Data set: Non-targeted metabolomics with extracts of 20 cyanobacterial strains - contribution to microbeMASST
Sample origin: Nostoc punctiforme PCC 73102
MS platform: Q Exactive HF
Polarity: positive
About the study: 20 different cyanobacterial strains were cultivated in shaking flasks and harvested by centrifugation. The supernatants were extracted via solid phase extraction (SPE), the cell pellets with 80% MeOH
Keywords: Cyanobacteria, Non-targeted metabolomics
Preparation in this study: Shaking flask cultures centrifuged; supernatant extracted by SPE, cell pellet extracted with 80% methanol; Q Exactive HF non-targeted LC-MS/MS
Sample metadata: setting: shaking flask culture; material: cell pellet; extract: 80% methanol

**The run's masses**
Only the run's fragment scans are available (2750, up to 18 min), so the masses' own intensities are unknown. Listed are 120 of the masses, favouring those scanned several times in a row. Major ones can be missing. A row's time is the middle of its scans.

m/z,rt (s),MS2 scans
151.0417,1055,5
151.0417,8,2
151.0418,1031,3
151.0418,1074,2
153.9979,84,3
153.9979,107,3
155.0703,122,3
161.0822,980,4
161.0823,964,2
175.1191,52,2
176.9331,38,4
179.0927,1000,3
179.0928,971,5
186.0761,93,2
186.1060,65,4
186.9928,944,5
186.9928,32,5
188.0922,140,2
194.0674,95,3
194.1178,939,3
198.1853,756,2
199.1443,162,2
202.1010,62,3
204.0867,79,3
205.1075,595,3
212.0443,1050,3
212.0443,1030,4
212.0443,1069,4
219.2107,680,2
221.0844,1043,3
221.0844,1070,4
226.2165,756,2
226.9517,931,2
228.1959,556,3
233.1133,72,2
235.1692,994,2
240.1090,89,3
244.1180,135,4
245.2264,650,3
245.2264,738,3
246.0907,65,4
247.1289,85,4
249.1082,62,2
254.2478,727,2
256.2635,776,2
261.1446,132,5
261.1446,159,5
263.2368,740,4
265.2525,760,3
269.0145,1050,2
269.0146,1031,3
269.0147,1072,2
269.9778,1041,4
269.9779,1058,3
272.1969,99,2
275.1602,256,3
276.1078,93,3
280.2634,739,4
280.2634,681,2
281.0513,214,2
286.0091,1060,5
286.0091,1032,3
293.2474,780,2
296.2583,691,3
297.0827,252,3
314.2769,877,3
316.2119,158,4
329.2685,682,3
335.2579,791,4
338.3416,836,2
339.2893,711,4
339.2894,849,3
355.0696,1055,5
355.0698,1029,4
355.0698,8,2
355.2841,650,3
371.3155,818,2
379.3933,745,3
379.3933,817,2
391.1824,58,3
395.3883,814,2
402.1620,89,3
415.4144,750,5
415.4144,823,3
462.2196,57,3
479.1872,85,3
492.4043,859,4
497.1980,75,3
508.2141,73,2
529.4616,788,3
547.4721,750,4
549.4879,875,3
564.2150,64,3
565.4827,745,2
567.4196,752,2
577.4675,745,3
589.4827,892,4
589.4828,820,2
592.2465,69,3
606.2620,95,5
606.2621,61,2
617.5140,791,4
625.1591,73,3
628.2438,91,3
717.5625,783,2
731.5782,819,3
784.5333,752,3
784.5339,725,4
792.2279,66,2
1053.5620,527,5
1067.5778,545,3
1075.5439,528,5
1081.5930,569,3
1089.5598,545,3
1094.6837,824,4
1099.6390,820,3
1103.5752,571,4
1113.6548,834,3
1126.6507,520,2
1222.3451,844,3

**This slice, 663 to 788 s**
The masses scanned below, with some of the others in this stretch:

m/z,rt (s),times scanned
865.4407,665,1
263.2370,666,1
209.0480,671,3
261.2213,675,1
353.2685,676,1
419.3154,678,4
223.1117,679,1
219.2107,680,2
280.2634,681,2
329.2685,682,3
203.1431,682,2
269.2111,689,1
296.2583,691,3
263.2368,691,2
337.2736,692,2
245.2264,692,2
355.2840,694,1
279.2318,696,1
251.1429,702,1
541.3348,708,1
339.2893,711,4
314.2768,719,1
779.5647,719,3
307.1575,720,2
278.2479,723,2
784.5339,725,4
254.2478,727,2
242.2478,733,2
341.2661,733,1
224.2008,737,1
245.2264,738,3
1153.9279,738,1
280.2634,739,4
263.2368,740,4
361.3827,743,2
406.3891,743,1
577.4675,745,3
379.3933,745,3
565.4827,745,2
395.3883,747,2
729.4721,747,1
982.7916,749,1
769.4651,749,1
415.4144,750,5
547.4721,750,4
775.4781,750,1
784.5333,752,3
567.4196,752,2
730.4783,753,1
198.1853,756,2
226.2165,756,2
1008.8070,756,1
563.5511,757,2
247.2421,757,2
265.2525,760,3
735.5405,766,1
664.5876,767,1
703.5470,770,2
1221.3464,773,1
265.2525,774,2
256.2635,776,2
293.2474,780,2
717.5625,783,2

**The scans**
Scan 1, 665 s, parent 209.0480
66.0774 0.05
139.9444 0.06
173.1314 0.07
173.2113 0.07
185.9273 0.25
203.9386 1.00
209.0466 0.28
Likely inorganic or metal-containing ion. A better scan would help confirm this.

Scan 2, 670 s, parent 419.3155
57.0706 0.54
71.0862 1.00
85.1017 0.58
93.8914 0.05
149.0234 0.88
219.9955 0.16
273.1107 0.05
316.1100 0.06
Candidate ion formulas, none certain: C26H43O4+, score 0.81. Top candidate: [M+H]+ of C26H42O4. If C26H43O4+: fragments: 149.0234 C8H5O3+, 85.1017 C6H13+, 71.0862 C5H11+, 57.0706 C4H9+.

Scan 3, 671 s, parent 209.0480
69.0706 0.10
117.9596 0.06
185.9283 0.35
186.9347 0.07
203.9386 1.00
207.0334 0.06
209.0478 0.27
Likely inorganic or metal-containing ion.

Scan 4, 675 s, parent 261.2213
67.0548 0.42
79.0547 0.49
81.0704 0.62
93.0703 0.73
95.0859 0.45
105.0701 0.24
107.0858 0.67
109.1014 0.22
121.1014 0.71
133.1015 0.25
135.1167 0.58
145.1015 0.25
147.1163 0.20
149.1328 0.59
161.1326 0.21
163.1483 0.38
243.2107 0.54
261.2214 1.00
The ion is C18H29O+.
Peak formulas, by exact mass: 67.0548: C5H7+; 79.0547: C6H7+; 81.0704: C6H9+; 93.0703: C7H9+; 95.0859: C7H11+; 105.0701: C8H9+; 107.0858: C8H11+; 109.1014: C8H13+; 121.1014: C9H13+; 133.1015: C10H13+; 135.1167: C10H15+; 145.1015: C11H13+; 147.1163: C11H15+; 149.1328: C11H17+; 161.1326: C12H17+; 163.1483: C12H19+; 243.2107: C18H27+; 261.2214: C18H29O+ (precursor)

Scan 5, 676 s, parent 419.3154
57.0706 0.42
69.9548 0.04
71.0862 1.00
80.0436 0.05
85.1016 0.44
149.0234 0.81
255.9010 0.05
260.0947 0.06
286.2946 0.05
Candidate ion formulas, none certain: C26H43O4+, score 0.85. Top candidate: [M+H]+ of C26H42O4. If C26H43O4+: assigned ions: 149.0234 C8H5O3+, 85.1016 C6H13+, 71.0862 C5H11+, 57.0706 C4H9+. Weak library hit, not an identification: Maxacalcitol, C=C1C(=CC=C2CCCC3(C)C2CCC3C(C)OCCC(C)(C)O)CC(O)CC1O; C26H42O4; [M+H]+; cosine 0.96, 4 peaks.

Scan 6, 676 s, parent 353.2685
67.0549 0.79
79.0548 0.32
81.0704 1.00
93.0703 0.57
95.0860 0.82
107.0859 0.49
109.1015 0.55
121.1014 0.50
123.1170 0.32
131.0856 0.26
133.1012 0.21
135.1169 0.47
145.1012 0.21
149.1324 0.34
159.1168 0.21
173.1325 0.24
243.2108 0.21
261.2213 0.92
Tentatively the lipid MG 18:3 (C21H36O4, [M+H]+).
Peak formulas, by exact mass: 67.0549: C5H7+; 79.0548: C6H7+; 81.0704: C6H9+; 93.0703: C7H9+; 95.0860: C7H11+; 107.0859: C8H11+; 109.1015: C8H13+; 121.1014: C9H13+; 123.1170: C9H15+; 131.0856: C10H11+; 133.1012: C10H13+; 135.1169: C10H15+; 145.1012: C11H13+; 149.1324: C11H17+; 159.1168: C12H15+; 173.1325: C13H17+; 243.2108: C18H27+; 261.2213: C18H29O+

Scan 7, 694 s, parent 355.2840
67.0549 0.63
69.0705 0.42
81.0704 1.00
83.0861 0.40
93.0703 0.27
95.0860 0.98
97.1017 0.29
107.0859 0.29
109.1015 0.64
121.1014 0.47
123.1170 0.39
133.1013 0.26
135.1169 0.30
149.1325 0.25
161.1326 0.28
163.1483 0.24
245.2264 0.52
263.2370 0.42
Ion C21H39O4+, likely [M+H]+ of C21H38O4; structure open.
Peak formulas, by exact mass: 67.0549: C5H7+; 69.0705: C5H9+; 81.0704: C6H9+; 83.0861: C6H11+; 93.0703: C7H9+; 95.0860: C7H11+; 97.1017: C7H13+; 107.0859: C8H11+; 109.1015: C8H13+; 121.1014: C9H13+; 123.1170: C9H15+; 133.1013: C10H13+; 135.1169: C10H15+; 149.1325: C11H17+; 161.1326: C12H17+; 163.1483: C12H19+; 245.2264: C18H29+; 263.2370: C18H31O+

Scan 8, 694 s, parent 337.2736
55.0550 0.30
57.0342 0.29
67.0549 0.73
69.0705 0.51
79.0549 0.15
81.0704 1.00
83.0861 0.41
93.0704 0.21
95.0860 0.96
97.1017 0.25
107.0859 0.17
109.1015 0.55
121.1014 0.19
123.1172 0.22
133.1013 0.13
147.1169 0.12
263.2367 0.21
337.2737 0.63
Probably MG 18:2, C21H38O4, as [M+H-H2O]+.
Peak formulas, by exact mass: 55.0550: C4H7+; 57.0342: C3H5O+; 67.0549: C5H7+; 69.0705: C5H9+; 79.0549: C6H7+; 81.0704: C6H9+; 83.0861: C6H11+; 93.0704: C7H9+; 95.0860: C7H11+; 97.1017: C7H13+; 107.0859: C8H11+; 109.1015: C8H13+; 121.1014: C9H13+; 123.1172: C9H15+; 133.1013: C10H13+; 147.1169: C11H15+; 337.2737: C21H37O3+ (precursor)

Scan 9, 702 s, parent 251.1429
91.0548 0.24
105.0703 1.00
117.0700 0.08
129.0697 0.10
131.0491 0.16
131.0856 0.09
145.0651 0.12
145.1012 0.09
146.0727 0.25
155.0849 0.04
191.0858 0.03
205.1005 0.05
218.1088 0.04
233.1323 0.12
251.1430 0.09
Ion C18H19O+, likely [M+H]+ of C18H18O; structure open.
Peak formulas, by exact mass: 91.0548: C7H7+; 105.0703: C8H9+; 117.0700: C9H9+; 129.0697: C10H9+; 131.0491: C9H7O+; 131.0856: C10H11+; 145.0651: C10H9O+; 145.1012: C11H13+; 146.0727: C10H10O+•; 233.1323: C18H17+; 251.1430: C18H19O+ (precursor)

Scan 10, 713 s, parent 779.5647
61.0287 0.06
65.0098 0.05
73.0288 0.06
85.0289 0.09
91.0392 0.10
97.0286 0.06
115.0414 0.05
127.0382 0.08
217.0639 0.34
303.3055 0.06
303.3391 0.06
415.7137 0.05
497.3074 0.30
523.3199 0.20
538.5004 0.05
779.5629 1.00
Fragments with one fitting formula: 97.0286 C5H5O2+, 91.0392 C3H7O3+, 85.0289 C4H5O2+, 73.0288 C3H5O2+, 61.0287 C2H5O2+.

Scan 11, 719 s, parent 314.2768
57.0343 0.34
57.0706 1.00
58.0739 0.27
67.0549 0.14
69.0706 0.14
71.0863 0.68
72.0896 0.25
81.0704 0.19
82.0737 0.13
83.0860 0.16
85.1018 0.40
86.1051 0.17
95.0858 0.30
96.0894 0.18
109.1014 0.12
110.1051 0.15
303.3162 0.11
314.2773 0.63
Probably MG 16:0, C19H38O4, as [M+H-H2O]+. What was isolated is the M+1 isotope of that ion.

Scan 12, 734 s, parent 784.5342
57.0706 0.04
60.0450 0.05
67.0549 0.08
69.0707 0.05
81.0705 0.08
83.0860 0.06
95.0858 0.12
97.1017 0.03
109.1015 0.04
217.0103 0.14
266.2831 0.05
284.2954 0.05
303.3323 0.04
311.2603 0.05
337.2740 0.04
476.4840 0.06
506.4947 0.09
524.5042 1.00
Tentatively the lipid PI-Cer 33:0;O3 (C39H78NO12P, [M+H]+).
Peak formulas, by exact mass: 60.0450: C2H6NO+; 67.0549: C5H7+; 69.0707: C5H9+; 81.0705: C6H9+; 83.0860: C6H11+; 95.0858: C7H11+; 284.2954: C18H38NO+; 476.4840: C32H62NO+; 506.4947: C33H64NO2+; 524.5042: C33H66NO3+

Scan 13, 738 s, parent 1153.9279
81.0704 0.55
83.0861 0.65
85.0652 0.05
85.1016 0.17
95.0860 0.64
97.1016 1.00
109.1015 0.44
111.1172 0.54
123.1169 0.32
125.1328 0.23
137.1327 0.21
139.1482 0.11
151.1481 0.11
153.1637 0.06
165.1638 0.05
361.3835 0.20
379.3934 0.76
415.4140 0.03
Ion formula probably C64H129O16+.
Peak formulas, by exact mass: 81.0704: C6H9+; 83.0861: C6H11+; 85.0652: C5H9O+; 85.1016: C6H13+; 95.0860: C7H11+; 97.1016: C7H13+; 109.1015: C8H13+; 111.1172: C8H15+; 123.1169: C9H15+; 125.1328: C9H17+; 137.1327: C10H17+; 139.1482: C10H19+; 151.1481: C11H19+; 153.1637: C11H21+; 165.1638: C12H21+; 361.3835: C26H49+

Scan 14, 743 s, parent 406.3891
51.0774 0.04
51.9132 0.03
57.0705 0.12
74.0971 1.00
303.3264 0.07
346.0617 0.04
Fragments with one fitting formula: 74.0971 C4H12N+, 57.0705 C4H9+.

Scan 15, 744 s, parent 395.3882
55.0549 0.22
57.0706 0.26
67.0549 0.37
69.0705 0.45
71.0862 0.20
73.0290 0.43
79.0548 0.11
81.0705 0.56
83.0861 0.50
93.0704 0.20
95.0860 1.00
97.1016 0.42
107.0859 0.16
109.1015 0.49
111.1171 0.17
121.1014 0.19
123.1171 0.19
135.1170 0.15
Tentatively the lipid FA 26:1 (C26H50O2, [M+H]+).
Peak formulas, by exact mass: 55.0549: C4H7+; 57.0706: C4H9+; 67.0549: C5H7+; 69.0705: C5H9+; 71.0862: C5H11+; 73.0290: C3H5O2+; 79.0548: C6H7+; 81.0705: C6H9+; 83.0861: C6H11+; 93.0704: C7H9+; 95.0860: C7H11+; 97.1016: C7H13+; 107.0859: C8H11+; 109.1015: C8H13+; 111.1171: C8H15+; 121.1014: C9H13+; 123.1171: C9H15+; 135.1170: C10H15+

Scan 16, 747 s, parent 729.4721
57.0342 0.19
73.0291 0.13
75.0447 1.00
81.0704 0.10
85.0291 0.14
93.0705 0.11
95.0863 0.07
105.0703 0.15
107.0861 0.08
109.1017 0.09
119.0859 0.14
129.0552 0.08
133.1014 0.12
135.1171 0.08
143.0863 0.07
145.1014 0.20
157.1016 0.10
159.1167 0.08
Ion formula probably C46H65O7+.
Peak formulas, by exact mass: 57.0342: C3H5O+; 73.0291: C3H5O2+; 75.0447: C3H7O2+; 81.0704: C6H9+; 85.0291: C4H5O2+; 93.0705: C7H9+; 95.0863: C7H11+; 105.0703: C8H9+; 107.0861: C8H11+; 109.1017: C8H13+; 119.0859: C9H11+; 129.0552: C6H9O3+; 133.1014: C10H13+; 135.1171: C10H15+; 143.0863: C11H11+; 145.1014: C11H13+; 157.1016: C12H13+; 159.1167: C12H15+

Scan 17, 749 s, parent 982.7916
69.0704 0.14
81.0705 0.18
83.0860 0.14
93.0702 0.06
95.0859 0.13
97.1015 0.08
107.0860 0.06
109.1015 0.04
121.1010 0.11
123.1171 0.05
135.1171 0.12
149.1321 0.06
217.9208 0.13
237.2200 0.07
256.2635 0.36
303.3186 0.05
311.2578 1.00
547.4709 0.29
Fragments with one fitting formula: 135.1171 C10H15+, 107.0860 C8H11+, 97.1015 C7H13+, 95.0859 C7H11+, 93.0702 C7H9+, 83.0860 C6H11+, 81.0705 C6H9+, 69.0704 C5H9+.

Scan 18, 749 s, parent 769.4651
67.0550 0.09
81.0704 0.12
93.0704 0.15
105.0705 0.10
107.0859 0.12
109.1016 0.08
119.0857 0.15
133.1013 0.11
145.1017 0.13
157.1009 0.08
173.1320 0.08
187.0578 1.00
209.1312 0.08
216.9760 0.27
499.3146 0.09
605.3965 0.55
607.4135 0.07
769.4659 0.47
Ion C46H66NaO8+, likely [M+Na]+ of C46H66O8; structure open. Class: Prenol lipids.
Peak formulas, by exact mass: 67.0550: C5H7+; 81.0704: C6H9+; 93.0704: C7H9+; 105.0705: C8H9+; 107.0859: C8H11+; 109.1016: C8H13+; 119.0857: C9H11+; 133.1013: C10H13+; 145.1017: C11H13+; 157.1009: C12H13+; 173.1320: C13H17+; 187.0578: C6H12NaO5+; 607.4135: C40H56NaO3+; 769.4659: C46H66NaO8+ (precursor)

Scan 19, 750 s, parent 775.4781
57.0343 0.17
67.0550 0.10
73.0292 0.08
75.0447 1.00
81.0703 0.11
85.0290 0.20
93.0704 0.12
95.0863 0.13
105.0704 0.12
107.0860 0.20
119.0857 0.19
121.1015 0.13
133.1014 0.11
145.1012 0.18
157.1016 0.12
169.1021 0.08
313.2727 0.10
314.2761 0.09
Fragments with one fitting formula: 169.1021 C13H13+, 157.1016 C12H13+, 145.1012 C11H13+, 133.1014 C10H13+, 121.1015 C9H13+, 119.0857 C9H11+, 107.0860 C8H11+, 105.0704 C8H9+, 95.0863 C7H11+, 93.0704 C7H9+, 85.0290 C4H5O2+, 81.0703 C6H9+, 75.0447 C3H7O2+.

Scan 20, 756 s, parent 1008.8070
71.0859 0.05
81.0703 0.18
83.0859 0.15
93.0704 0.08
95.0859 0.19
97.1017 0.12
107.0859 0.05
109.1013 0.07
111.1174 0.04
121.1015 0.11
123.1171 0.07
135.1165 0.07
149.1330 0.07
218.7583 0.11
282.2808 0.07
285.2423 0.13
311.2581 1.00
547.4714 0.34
Fragments with one fitting formula: 149.1330 C11H17+, 123.1171 C9H15+, 121.1015 C9H13+, 109.1013 C8H13+, 97.1017 C7H13+, 95.0859 C7H11+, 93.0704 C7H9+, 83.0859 C6H11+, 81.0703 C6H9+.

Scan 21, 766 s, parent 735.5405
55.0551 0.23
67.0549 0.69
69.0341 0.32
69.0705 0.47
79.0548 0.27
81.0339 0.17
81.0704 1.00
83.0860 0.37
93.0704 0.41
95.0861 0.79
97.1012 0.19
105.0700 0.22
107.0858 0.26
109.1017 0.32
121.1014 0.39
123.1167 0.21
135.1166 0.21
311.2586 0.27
Fragments with one fitting formula: 121.1014 C9H13+, 109.1017 C8H13+, 107.0858 C8H11+, 105.0700 C8H9+, 97.1012 C7H13+, 95.0861 C7H11+, 93.0704 C7H9+, 83.0860 C6H11+, 81.0704 C6H9+, 81.0339 C5H5O+, 79.0548 C6H7+, 69.0705 C5H9+, 69.0341 C4H5O+.

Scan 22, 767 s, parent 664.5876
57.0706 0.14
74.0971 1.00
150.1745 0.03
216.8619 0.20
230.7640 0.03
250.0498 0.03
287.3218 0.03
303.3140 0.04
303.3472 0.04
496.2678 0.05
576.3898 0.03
Ion formula probably C41H78NO5+.
Peak formulas, by exact mass: 57.0706: C4H9+; 74.0971: C4H12N+

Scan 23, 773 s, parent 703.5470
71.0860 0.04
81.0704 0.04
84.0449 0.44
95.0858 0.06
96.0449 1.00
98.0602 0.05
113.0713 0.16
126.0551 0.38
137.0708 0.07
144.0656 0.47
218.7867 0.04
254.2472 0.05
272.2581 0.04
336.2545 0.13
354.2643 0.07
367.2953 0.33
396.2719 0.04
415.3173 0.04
Fragments with one fitting formula: 144.0656 C6H10NO3+, 126.0551 C6H8NO2+, 113.0713 C5H9N2O+, 98.0602 C5H8NO+, 96.0449 C5H6NO+, 95.0858 C7H11+, 84.0449 C4H6NO+. Commonly read as 84.0449 (glutamate or glutamine fragment), though other structures fit.

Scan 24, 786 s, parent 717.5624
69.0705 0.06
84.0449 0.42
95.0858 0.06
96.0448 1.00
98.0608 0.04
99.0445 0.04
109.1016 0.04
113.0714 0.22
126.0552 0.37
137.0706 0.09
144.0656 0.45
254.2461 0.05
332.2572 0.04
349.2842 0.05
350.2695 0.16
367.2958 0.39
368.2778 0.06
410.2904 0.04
Candidate ion formulas, none certain: C39H77N2O9+, score 0.66. If C39H77N2O9+: assigned ions: 367.2958 C21H39N2O3+, 350.2695 C21H36NO3+, 144.0656 C6H10NO3+, 137.0706 C7H9N2O+, 126.0552 C6H8NO2+, 113.0714 C5H9N2O+, 109.1016 C8H13+, 99.0445 C5H7O2+, 98.0608 C5H8NO+, 96.0448 C5H6NO+, 95.0858 C7H11+, 84.0449 C4H6NO+, 69.0705 C5H9+.

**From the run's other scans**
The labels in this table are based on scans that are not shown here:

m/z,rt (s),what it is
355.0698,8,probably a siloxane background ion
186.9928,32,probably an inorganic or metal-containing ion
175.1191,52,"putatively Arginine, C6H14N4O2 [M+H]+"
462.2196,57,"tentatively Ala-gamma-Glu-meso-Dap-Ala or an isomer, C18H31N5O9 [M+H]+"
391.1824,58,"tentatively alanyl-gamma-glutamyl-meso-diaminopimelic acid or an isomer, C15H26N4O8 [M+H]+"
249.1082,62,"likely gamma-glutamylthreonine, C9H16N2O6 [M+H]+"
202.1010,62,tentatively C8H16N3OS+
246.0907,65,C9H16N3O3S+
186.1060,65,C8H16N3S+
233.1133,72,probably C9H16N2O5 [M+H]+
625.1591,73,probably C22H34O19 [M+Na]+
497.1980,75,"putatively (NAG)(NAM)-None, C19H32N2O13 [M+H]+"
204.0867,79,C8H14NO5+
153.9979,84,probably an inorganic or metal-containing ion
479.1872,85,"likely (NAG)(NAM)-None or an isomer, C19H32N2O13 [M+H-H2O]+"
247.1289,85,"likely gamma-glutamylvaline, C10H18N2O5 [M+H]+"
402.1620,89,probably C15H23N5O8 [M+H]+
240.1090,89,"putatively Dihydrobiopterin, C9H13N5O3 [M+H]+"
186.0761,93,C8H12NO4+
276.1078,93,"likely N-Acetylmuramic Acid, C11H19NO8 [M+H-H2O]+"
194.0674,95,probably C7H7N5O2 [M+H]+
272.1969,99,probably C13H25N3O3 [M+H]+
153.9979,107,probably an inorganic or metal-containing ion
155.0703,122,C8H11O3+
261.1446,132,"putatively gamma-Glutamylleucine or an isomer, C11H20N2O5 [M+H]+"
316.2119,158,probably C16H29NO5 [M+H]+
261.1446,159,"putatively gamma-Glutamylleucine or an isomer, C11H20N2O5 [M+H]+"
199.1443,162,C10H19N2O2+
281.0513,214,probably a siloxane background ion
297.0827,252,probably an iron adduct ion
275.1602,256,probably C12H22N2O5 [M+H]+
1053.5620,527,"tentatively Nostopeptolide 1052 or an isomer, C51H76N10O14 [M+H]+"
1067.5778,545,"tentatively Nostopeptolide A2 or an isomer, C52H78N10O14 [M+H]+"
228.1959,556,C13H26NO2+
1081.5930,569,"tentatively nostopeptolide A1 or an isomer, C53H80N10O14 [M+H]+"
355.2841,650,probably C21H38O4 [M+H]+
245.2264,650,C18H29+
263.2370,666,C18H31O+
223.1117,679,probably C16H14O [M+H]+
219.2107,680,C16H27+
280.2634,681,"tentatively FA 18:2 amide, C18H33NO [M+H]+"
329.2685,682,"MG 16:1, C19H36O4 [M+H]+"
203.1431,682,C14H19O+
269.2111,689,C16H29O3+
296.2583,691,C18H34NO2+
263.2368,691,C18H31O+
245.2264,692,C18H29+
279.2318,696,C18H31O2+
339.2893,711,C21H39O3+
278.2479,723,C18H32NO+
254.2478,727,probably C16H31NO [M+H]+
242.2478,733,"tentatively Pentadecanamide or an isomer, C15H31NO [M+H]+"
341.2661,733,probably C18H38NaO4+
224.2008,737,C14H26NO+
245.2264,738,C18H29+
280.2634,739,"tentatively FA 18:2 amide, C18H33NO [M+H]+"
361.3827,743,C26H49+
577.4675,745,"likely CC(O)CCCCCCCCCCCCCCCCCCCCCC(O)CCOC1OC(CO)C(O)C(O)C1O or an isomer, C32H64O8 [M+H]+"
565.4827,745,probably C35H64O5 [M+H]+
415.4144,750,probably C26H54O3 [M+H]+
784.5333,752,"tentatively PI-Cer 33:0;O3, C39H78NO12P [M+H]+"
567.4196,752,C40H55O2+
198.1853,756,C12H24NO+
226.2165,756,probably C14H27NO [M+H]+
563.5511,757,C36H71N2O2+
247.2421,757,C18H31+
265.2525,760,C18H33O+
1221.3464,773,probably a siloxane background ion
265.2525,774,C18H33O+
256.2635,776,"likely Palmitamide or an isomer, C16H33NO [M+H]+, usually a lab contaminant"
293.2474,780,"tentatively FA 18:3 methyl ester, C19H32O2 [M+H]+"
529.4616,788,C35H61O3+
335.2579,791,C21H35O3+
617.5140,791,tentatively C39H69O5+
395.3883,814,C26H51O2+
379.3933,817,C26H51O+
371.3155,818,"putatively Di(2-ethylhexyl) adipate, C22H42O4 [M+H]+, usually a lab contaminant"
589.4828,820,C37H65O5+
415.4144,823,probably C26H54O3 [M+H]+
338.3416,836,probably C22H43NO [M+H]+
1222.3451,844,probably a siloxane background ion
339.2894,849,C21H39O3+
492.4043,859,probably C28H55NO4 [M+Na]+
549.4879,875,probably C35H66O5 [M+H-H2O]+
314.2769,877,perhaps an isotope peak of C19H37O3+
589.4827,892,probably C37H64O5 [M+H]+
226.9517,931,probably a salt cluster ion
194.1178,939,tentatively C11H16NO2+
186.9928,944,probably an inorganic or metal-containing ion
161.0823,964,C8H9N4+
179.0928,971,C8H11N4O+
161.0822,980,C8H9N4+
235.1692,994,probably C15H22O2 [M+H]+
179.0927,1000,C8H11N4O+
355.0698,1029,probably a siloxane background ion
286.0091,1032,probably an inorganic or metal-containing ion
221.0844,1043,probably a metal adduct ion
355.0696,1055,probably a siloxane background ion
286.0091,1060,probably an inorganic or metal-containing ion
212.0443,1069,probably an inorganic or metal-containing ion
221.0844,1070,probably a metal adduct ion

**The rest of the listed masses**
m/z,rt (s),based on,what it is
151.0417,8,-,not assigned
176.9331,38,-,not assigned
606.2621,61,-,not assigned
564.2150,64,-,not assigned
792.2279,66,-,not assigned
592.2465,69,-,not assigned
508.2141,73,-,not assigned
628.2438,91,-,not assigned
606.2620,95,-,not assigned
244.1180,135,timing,probably [M+H-NH3]+ of the molecule that gives 261.1446 (putatively gamma-Glutamylleucine or an isomer)
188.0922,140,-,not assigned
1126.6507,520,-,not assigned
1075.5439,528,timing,probably [M+Na]+ of the molecule that gives 1053.5620 (tentatively Nostopeptolide 1052 or an isomer)
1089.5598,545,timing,probably [M+Na]+ of the molecule that gives 1067.5778 (tentatively Nostopeptolide A2 or an isomer)
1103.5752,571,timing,probably [M+Na]+ of the molecule that gives 1081.5930 (tentatively nostopeptolide A1 or an isomer)
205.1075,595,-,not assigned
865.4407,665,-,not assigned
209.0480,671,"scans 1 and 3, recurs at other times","probably an inorganic or metal-containing ion (perhaps background, or a peak's tail)"
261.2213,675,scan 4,C18H29O+
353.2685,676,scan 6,"tentatively MG 18:3, C21H36O4 [M+H]+"
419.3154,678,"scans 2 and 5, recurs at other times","not assigned (perhaps background, or a peak's tail)"
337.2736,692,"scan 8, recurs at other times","likely MG 18:2, C21H38O4 [M+H-H2O]+ (perhaps background, or a peak's tail)"
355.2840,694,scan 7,probably C21H38O4 [M+H]+
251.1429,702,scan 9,probably C18H18O [M+H]+
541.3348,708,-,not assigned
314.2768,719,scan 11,perhaps an isotope peak of C19H37O3+
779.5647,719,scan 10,not assigned
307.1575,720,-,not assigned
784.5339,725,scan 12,"tentatively PI-Cer 33:0;O3, C39H78NO12P [M+H]+"
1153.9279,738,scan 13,tentatively C64H129O16+
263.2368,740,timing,probably [M+H-NH3]+ of the molecule that gives 280.2634 (tentatively FA 18:2 amide)
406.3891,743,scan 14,not assigned
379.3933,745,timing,probably [M+H-2H2O]+ of the molecule that gives 415.4144 (C26H54O3)
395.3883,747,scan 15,"tentatively FA 26:1, C26H50O2 [M+H]+"
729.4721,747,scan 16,tentatively C46H65O7+
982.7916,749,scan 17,not assigned
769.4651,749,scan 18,probably C46H66O8 [M+Na]+
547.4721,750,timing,probably [M+H-H2O]+ of the molecule that gives 565.4827 (C35H64O5)
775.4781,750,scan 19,not assigned
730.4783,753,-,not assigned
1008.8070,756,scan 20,not assigned
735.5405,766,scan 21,not assigned
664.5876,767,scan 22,tentatively C41H78NO5+
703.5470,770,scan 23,not assigned
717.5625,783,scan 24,not assigned
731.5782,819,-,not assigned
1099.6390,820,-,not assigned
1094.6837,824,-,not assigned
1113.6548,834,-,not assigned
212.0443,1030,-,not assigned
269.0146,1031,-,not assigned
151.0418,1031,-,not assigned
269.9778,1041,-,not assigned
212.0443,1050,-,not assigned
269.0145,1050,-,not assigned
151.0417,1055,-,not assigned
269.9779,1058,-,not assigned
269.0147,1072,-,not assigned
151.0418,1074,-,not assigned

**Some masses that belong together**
- At 132 s, 2 masses probably come from one molecule, putatively gamma-Glutamylleucine or an isomer (C11H20N2O5): 261.1446 [M+H]+ and 244.1180 [M+H-NH3]+.
- At 527 s, 2 masses probably come from one molecule, tentatively Nostopeptolide 1052 or an isomer (C51H76N10O14): 1053.5620 [M+H]+ and 1075.5439 [M+Na]+.
- At 545 s, 2 masses probably come from one molecule, tentatively Nostopeptolide A2 or an isomer (C52H78N10O14): 1067.5778 [M+H]+ and 1089.5598 [M+Na]+.
- At 569 s, 2 masses probably come from one molecule, tentatively nostopeptolide A1 or an isomer (C53H80N10O14): 1081.5930 [M+H]+ and 1103.5752 [M+Na]+.
- At 739 s, 2 masses probably come from one molecule, tentatively FA 18:2 amide (C18H33NO): 280.2634 [M+H]+ and 263.2368 [M+H-NH3]+.
- At 745 s, 2 masses probably come from one molecule, C35H64O5: 565.4827 [M+H]+ and 547.4721 [M+H-H2O]+.
- At 750 s, 2 masses probably come from one molecule, C26H54O3: 415.4144 [M+H]+ and 379.3933 [M+H-2H2O]+.